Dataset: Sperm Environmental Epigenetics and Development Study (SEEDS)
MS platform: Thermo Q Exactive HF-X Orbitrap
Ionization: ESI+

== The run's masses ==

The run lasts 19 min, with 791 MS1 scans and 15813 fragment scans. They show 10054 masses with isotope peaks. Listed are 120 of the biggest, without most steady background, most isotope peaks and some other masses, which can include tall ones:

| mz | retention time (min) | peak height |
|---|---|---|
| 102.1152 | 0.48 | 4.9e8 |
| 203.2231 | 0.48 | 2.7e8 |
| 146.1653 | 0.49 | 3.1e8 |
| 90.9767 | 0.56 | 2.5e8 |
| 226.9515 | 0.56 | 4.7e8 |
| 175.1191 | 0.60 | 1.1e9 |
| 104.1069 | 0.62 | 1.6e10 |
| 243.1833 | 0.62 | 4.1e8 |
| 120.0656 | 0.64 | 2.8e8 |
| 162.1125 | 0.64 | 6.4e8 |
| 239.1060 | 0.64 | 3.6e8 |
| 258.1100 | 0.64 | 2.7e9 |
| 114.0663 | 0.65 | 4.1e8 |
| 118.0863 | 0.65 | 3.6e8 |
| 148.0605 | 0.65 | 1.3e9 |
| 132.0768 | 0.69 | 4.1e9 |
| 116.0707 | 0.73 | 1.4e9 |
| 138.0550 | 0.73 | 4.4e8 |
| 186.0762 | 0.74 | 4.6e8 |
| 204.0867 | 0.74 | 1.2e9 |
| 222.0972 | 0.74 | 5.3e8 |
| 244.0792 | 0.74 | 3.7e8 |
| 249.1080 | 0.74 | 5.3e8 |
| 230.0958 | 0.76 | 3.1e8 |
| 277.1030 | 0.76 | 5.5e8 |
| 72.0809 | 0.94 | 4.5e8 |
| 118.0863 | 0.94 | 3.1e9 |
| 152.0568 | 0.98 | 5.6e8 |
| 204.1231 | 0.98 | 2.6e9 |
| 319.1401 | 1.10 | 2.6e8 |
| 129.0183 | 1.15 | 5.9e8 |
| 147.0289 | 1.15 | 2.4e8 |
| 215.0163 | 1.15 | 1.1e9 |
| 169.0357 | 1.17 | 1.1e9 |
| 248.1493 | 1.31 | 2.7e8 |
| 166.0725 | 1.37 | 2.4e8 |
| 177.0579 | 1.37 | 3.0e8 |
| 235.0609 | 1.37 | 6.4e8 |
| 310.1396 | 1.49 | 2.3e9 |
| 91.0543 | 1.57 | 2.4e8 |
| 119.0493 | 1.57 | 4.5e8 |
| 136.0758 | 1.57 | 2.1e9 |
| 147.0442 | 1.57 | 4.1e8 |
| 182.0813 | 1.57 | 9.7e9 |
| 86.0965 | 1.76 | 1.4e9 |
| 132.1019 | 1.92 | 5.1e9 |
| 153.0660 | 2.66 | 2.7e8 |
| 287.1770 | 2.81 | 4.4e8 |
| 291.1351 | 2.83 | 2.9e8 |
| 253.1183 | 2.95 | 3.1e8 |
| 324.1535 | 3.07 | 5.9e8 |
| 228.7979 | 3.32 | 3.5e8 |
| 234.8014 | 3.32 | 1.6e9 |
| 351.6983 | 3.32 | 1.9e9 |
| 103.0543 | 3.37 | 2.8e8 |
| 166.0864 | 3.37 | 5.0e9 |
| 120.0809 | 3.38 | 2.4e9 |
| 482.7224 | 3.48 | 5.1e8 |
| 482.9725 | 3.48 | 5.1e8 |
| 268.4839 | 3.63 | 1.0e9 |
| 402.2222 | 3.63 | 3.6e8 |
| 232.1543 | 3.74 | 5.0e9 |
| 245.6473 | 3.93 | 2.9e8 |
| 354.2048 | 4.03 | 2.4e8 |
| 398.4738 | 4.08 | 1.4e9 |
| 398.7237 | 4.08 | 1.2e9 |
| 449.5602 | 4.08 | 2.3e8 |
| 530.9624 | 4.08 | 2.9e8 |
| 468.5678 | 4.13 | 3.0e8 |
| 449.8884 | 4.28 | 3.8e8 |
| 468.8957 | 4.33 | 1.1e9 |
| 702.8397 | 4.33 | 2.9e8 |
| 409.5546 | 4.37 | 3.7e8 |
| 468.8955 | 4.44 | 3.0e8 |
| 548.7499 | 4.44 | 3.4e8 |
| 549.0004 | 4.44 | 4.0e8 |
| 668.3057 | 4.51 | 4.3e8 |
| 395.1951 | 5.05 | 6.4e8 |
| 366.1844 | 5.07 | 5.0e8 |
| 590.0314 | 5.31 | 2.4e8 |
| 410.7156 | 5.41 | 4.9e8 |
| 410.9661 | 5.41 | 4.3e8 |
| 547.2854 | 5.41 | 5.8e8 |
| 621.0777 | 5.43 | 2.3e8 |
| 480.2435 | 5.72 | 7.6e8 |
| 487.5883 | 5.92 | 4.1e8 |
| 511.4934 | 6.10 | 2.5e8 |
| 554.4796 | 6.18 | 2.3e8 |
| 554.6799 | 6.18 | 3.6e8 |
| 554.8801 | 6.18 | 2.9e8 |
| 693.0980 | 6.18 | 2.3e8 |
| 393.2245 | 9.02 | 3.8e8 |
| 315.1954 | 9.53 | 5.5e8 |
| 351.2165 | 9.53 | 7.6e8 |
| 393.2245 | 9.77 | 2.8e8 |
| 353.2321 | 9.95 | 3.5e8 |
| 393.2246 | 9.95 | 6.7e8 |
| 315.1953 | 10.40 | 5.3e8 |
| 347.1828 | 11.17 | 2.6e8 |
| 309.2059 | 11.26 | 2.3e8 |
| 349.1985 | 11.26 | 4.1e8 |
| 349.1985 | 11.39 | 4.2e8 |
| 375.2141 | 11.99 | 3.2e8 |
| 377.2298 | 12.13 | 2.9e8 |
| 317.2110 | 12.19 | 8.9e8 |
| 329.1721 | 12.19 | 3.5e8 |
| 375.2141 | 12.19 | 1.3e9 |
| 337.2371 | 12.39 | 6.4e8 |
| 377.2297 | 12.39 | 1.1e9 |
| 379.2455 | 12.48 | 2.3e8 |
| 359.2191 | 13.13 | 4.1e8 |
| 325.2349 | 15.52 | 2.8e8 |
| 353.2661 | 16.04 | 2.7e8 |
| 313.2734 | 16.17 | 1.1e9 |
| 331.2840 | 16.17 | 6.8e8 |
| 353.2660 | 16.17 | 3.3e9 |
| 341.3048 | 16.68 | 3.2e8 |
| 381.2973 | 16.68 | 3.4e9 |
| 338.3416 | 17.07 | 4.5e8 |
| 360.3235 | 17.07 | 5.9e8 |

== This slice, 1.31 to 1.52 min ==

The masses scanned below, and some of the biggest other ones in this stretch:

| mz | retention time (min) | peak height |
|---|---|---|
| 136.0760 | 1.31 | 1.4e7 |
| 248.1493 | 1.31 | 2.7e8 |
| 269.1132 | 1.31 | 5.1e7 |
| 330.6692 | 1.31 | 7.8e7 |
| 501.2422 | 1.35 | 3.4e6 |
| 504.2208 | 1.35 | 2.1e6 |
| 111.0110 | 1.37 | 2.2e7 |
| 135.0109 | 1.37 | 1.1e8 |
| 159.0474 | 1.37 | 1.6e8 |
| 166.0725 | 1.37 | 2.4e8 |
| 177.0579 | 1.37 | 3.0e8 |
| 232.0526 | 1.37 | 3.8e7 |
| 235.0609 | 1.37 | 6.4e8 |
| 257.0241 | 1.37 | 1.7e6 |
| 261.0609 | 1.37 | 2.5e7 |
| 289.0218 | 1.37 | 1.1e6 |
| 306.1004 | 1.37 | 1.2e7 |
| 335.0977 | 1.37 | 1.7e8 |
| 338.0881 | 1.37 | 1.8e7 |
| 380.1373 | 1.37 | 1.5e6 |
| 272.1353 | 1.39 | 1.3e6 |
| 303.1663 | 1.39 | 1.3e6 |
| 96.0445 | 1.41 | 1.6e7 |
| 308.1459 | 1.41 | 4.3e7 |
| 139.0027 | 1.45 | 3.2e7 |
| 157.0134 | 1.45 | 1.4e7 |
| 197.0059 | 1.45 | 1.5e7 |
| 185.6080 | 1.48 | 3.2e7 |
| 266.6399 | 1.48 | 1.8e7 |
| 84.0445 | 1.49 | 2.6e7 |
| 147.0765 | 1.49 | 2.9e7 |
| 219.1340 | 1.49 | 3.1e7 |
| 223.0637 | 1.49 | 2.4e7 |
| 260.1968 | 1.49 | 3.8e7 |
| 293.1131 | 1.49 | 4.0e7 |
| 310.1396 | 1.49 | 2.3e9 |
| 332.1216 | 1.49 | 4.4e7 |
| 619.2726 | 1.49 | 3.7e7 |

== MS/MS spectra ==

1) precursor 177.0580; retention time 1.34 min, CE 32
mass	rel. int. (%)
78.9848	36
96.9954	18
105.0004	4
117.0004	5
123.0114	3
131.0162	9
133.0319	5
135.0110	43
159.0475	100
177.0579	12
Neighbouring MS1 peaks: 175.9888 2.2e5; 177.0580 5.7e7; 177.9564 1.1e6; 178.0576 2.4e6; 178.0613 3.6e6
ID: Tentative composition C7H13O3S+.
Peak formulas, by exact mass:
  m/z 78.9848 CH3O2S+
  m/z 96.9954 CH5O3S+
  m/z 117.0004 C4H5O2S+
  m/z 131.0162 C5H7O2S+
  m/z 133.0319 C5H9O2S+
  m/z 135.0110 C4H7O3S+
  m/z 159.0475 C7H11O2S+
  m/z 177.0579 precursor

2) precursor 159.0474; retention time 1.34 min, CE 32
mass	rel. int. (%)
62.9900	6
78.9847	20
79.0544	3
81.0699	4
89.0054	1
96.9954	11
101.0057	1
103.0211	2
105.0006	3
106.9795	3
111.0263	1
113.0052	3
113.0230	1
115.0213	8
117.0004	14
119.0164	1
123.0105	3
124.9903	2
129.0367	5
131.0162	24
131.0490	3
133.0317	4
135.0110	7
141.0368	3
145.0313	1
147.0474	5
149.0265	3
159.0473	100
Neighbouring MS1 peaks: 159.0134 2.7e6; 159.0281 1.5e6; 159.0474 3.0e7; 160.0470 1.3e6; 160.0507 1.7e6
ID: Elutes with scan 1, whose fragments include this mass, so it may be a piece formed before the scan. Without that clue: Tentative composition C7H11O2S+. Another ion of the same compound would help confirm this.
Peak formulas, by exact mass:
  m/z 62.9900 CH3OS+
  m/z 78.9847 CH3O2S+
  m/z 79.0544 C6H7+
  m/z 81.0699 C6H9+
  m/z 101.0057 C4H5OS+
  m/z 103.0211 C4H7OS+
  m/z 105.0006 C3H5O2S+
  m/z 113.0052 C5H5OS+
  m/z 115.0213 C5H7OS+
  m/z 117.0004 C4H5O2S+
  m/z 119.0164 C4H7O2S+
  m/z 129.0367 C6H9OS+
  m/z 131.0162 C5H7O2S+
  m/z 133.0317 C5H9O2S+
  m/z 141.0368 C7H9OS+
  m/z 145.0313 C6H9O2S+
  m/z 159.0473 precursor

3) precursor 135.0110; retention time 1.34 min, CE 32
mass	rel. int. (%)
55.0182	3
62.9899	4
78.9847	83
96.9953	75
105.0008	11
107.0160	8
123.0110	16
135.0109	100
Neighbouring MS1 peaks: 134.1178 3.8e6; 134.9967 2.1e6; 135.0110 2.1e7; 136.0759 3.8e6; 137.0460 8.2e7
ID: Comes out with scan 1, which has this ion among its fragments, so it may be a piece broken off in the ion source. Going by this scan only: Tentative composition C4H7O3S+.
Peak formulas, by exact mass:
  m/z 62.9899 CH3OS+
  m/z 78.9847 CH3O2S+
  m/z 96.9953 CH5O3S+
  m/z 105.0008 C3H5O2S+
  m/z 107.0160 C3H7O2S+
  m/z 135.0109 precursor

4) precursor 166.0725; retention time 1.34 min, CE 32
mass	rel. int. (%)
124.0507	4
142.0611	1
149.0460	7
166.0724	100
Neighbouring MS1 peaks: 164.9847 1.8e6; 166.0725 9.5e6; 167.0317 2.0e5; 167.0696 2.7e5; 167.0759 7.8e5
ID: Likely formula C6H7N5O ([M+H]+, ion C6H8N5O+).
Possible structures for C6H7N5O [M+H]+ (probability):
  7-MeG, Cn1cnc2nc(N)nc(O)c21 (0.32)
  9-Methylguanine, Cn1cnc2c(O)nc(N)nc21 (0.09)
  2-amino-6,7-dihydro-3H-pteridin-4-one, Nc1nc2c(c(=O)[nH]1)=NCCN=2 (0.06)
  not listed (0.53)
Peak formulas, by exact mass:
  m/z 124.0507 C5H6N3O+
  m/z 149.0460 C6H5N4O+
  m/z 166.0724 precursor

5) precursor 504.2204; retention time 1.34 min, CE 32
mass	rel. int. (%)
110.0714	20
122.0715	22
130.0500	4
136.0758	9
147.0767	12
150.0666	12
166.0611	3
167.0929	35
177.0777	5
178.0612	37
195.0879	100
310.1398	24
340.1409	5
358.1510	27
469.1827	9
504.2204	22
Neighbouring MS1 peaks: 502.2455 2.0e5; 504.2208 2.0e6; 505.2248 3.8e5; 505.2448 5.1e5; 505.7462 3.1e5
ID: Likely formula C22H29N7O7 ([M+H]+, ion C22H30N7O7+). Class: Polypeptides.
Possible structures for C22H29N7O7 [M+H]+ (probability):
  NCC(=O)NC(Cc1cnc[nH]1)C(=O)NC(Cc1ccc(O)cc1)C(=O)NC(CCC(N)=O)C(=O)O (in silico) (0.19)
  not listed (0.81)
Peak formulas, by exact mass:
  m/z 110.0714 C5H8N3+
  m/z 122.0715 C6H8N3+
  m/z 130.0500 C5H8NO3+
  m/z 136.0758 C8H10NO+
  m/z 147.0767 C5H11N2O3+
  m/z 150.0666 C7H8N3O+
  m/z 167.0929 C7H11N4O+
  m/z 177.0777 C8H9N4O+
  m/z 178.0612 C8H8N3O2+
  m/z 195.0879 C8H11N4O2+
  m/z 310.1398 C14H20N3O5+
  m/z 340.1409 C17H18N5O3+
  m/z 358.1510 C17H20N5O4+
  m/z 469.1827 C22H25N6O6+
  m/z 504.2204 precursor

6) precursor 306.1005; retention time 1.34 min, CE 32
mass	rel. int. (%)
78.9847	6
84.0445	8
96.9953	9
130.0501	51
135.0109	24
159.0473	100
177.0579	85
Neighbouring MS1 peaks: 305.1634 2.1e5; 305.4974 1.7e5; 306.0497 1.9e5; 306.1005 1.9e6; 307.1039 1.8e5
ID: Ion C12H20NO6S+; neutral C12H19NO6S, RDBE 4; structure open.
Peak formulas, by exact mass:
  m/z 78.9847 CH3O2S+
  m/z 84.0445 C4H6NO+
  m/z 96.9953 CH5O3S+
  m/z 130.0501 C5H8NO3+
  m/z 135.0109 C4H7O3S+
  m/z 159.0473 C7H11O2S+
  m/z 177.0579 C7H13O3S+

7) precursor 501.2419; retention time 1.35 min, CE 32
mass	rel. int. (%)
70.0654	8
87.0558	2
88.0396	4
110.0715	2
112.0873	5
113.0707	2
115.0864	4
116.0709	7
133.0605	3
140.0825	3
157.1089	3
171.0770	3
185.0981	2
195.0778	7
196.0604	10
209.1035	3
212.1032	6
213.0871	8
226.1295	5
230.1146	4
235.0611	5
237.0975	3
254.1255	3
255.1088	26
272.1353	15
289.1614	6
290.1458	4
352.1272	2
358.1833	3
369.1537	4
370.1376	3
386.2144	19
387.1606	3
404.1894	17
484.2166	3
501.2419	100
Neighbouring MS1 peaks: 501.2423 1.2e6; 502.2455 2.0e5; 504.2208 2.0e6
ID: Likely formula C19H32N8O8 ([M+H]+, ion C19H33N8O8+). Class: Polypeptides.
Possible structures for C19H32N8O8 [M+H]+ (probability):
  N=C(N)NCCCC(NC(=O)C(N)CC(=O)O)C(=O)NC(CC(N)=O)C(=O)N1CCCC1C(=O)O (in silico) (0.21)
  not listed (0.79)
Peak formulas, by exact mass:
  m/z 70.0654 C4H8N+
  m/z 87.0558 C3H7N2O+
  m/z 88.0396 C3H6NO2+
  m/z 110.0715 C5H8N3+
  m/z 112.0873 C5H10N3+
  m/z 113.0707 C5H9N2O+
  m/z 115.0864 C5H11N2O+
  m/z 116.0709 C5H10NO2+
  m/z 133.0605 C4H9N2O3+
  m/z 140.0825 C6H10N3O+
  m/z 157.1089 C6H13N4O+
  m/z 171.0770 C7H11N2O3+
  m/z 196.0604 C9H10NO4+
  m/z 209.1035 C9H13N4O2+
  m/z 212.1032 C9H14N3O3+
  m/z 213.0871 C9H13N2O4+
  m/z 237.0975 C9H17O7+
  m/z 254.1255 C10H16N5O3+
  m/z 255.1088 C10H15N4O4+
  m/z 289.1614 C10H21N6O4+
  m/z 290.1458 C10H20N5O5+
  m/z 358.1833 C13H24N7O5+
  m/z 386.2144 C15H28N7O5+
  m/z 404.1894 C14H26N7O7+
  m/z 484.2166 C19H30N7O8+
  m/z 501.2419 precursor

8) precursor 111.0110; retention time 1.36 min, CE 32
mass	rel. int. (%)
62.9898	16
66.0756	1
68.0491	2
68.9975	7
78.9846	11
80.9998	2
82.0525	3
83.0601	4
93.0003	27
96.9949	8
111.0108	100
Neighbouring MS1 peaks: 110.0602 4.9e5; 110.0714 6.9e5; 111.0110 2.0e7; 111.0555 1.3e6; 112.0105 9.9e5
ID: Likely formula C2H6O3S ([M+H]+, ion C2H7O3S+).
Peak formulas, by exact mass:
  m/z 62.9898 CH3OS+
  m/z 78.9846 CH3O2S+
  m/z 80.9998 CH5O2S+
  m/z 93.0003 C2H5O2S+
  m/z 96.9949 CH5O3S+
  m/z 111.0108 precursor

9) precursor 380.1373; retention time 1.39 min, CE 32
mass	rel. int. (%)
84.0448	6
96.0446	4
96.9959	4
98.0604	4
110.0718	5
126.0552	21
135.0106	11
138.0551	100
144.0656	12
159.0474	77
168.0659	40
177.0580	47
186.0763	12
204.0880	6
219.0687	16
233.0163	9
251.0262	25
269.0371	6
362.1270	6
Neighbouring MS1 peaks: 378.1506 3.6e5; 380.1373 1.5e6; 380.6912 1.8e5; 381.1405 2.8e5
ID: Losses from the precursor: C8H13NO5 to 177.0580. Low-mass fragments fit 168.0659 C8H10NO3+, 144.0656 C6H10NO3+, 138.0551 C7H8NO2+, 126.0552 C6H8NO2+, 84.0448 C4H6NO+. Formula candidates: C15H26NO8S+ 0.41.

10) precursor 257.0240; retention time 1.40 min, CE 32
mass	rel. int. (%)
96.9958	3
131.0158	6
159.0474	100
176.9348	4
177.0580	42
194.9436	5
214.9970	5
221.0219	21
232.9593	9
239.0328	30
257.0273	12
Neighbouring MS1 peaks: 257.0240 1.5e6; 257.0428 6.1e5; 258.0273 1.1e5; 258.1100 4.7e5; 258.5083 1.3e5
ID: Losses from the precursor: HPO3 to 177.0580, H3PO4 to 159.0474.

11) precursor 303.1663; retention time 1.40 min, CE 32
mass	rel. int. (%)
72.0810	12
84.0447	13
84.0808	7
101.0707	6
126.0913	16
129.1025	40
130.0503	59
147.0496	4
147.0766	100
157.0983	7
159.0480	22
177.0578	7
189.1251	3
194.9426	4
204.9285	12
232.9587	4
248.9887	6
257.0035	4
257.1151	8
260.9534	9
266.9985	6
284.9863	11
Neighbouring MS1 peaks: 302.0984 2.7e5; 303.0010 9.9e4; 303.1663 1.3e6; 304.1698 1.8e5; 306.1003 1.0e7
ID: Likely formula C12H22N4O5 ([M+H]+, ion C12H23N4O5+). Class: Polypeptides.
Possible structures for C12H22N4O5 [M+H]+ (probability):
  Gly-Val-Gln, CC(C)C(NC(=O)CN)C(=O)NC(CCC(N)=O)C(=O)O (0.41)
  not listed (0.59)
Peak formulas, by exact mass:
  m/z 72.0810 C4H10N+
  m/z 84.0447 C4H6NO+
  m/z 84.0808 C5H10N+
  m/z 101.0707 C4H9N2O+
  m/z 126.0913 C7H12NO+
  m/z 129.1025 C6H13N2O+
  m/z 130.0503 C5H8NO3+
  m/z 147.0766 C5H11N2O3+
  m/z 157.0983 C7H13N2O2+

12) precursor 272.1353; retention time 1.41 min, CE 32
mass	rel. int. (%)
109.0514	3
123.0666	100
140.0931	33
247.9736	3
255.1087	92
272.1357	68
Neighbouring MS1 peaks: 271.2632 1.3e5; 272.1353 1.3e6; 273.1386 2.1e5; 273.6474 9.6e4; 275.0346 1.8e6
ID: Composition C10H18N5O4+; not identified further. Class: Purine nucleosides.
Peak formulas, by exact mass:
  m/z 123.0666 C5H7N4+
  m/z 140.0931 C5H10N5+
  m/z 255.1087 C10H15N4O4+
  m/z 272.1357 precursor

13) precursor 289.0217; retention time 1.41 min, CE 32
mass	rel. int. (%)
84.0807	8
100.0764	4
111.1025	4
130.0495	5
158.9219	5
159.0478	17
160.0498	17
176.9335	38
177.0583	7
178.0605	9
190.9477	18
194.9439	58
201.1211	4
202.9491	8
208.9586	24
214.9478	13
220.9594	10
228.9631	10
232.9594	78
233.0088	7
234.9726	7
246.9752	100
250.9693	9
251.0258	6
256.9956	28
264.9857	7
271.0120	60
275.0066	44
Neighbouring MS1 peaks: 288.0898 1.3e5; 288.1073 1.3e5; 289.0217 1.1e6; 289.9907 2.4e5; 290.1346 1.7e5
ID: Losses from the precursor: H2O to 271.0120, CH4O to 256.9956, C3H6 to 246.9752, C4H8 to 232.9594. Formula candidates: C13H15Cl2OS+ 0.52; C15H14BrO+ 0.21; C10H10ClN2O6+ 0.09. If C13H15Cl2OS+: fragments: 275.0066 C12H13Cl2OS+, 271.0120 C13H13Cl2S+, 256.9956 C12H11Cl2S+, 246.9752 C10H9Cl2OS+, 232.9594 C9H7Cl2OS+, 220.9594 C8H7Cl2OS+, 214.9478 C9H5Cl2S+, 208.9586 C7H7Cl2OS+, 202.9491 C8H5Cl2S+, 194.9439 C6H5Cl2OS+, 190.9477 C7H5Cl2S+, 176.9335 C6H3Cl2S+.

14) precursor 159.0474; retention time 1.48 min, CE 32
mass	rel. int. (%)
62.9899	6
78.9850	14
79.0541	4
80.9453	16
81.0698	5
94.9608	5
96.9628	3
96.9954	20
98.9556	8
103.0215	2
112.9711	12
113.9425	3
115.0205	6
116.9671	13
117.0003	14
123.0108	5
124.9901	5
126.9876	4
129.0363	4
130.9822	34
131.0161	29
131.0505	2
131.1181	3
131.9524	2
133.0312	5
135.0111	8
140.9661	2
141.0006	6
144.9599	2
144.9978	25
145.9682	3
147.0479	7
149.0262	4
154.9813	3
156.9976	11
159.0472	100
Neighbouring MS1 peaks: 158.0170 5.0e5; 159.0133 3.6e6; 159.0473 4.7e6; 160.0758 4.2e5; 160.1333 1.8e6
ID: Comes out with scan 1, whose fragments include this mass, so it may be a piece broken off in the ion source. From this scan alone: Tentative composition C7H11O2S+. Another ion of the same compound would help confirm this.

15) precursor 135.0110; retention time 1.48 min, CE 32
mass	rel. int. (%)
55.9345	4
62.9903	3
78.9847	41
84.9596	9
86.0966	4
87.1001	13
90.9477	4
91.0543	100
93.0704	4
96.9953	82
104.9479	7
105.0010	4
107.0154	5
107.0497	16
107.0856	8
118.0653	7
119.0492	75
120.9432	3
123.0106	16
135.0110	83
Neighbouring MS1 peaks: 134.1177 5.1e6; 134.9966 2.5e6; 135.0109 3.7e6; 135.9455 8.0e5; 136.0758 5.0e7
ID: Comes out with scan 1, whose fragments include this mass, so it may be a piece formed before the scan. Going by this scan only: Tentative composition C4H7O3S+. Possibly formed in the source. The spectrum may be mixed.

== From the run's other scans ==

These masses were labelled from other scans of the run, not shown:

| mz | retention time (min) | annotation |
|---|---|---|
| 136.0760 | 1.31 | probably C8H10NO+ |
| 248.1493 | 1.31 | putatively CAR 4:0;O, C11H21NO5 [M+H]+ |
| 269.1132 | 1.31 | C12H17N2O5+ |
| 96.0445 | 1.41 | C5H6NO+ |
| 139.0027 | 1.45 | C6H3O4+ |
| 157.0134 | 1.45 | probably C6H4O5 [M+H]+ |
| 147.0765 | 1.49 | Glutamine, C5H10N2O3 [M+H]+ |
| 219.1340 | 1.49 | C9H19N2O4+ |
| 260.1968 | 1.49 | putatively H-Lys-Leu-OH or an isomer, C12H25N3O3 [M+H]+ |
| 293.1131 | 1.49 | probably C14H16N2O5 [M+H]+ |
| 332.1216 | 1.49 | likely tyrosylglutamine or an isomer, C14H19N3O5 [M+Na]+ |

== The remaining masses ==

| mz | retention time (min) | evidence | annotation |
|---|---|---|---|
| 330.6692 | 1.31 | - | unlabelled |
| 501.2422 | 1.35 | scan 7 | probably C19H32N8O8 [M+H]+ |
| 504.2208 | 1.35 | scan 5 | probably C22H29N7O7 [M+H]+ |
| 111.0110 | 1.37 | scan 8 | probably C2H6O3S [M+H]+ |
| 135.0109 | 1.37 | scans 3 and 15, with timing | C4H7O3S+, probably an in-source fragment of the molecule that gives 177.0579 (tentatively C7H13O3S+) |
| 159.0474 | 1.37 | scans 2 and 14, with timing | C7H11O2S+, probably an in-source fragment of the molecule that gives 177.0579 (tentatively C7H13O3S+) |
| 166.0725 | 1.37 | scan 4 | probably C6H7N5O [M+H]+ |
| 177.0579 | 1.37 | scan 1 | tentatively C7H13O3S+ |
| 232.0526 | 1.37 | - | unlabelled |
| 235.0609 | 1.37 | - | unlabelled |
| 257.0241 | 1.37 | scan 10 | unlabelled |
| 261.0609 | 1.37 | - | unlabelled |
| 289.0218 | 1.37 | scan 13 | unlabelled |
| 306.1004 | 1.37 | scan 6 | C12H20NO6S+ |
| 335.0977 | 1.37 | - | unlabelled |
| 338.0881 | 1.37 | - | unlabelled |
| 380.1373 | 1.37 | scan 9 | unlabelled |
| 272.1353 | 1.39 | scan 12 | C10H18N5O4+ |
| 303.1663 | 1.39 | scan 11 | probably C12H22N4O5 [M+H]+ |
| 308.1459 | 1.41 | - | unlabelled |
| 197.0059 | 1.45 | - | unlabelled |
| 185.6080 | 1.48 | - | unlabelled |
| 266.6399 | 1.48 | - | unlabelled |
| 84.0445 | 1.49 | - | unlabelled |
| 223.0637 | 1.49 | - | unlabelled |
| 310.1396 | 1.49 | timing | probably [M+H]+ of the molecule that gives 332.1216 (likely tyrosylglutamine or an isomer) |
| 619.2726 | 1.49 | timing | probably [2M+H]+ of the molecule that gives 332.1216 (likely tyrosylglutamine or an isomer) |

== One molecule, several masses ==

- At 1.49 min, 3 masses probably come from one molecule, likely tyrosylglutamine or an isomer (C14H19N3O5): 332.1216 [M+Na]+, 310.1396 [M+H]+ and 619.2726 [2M+H]+.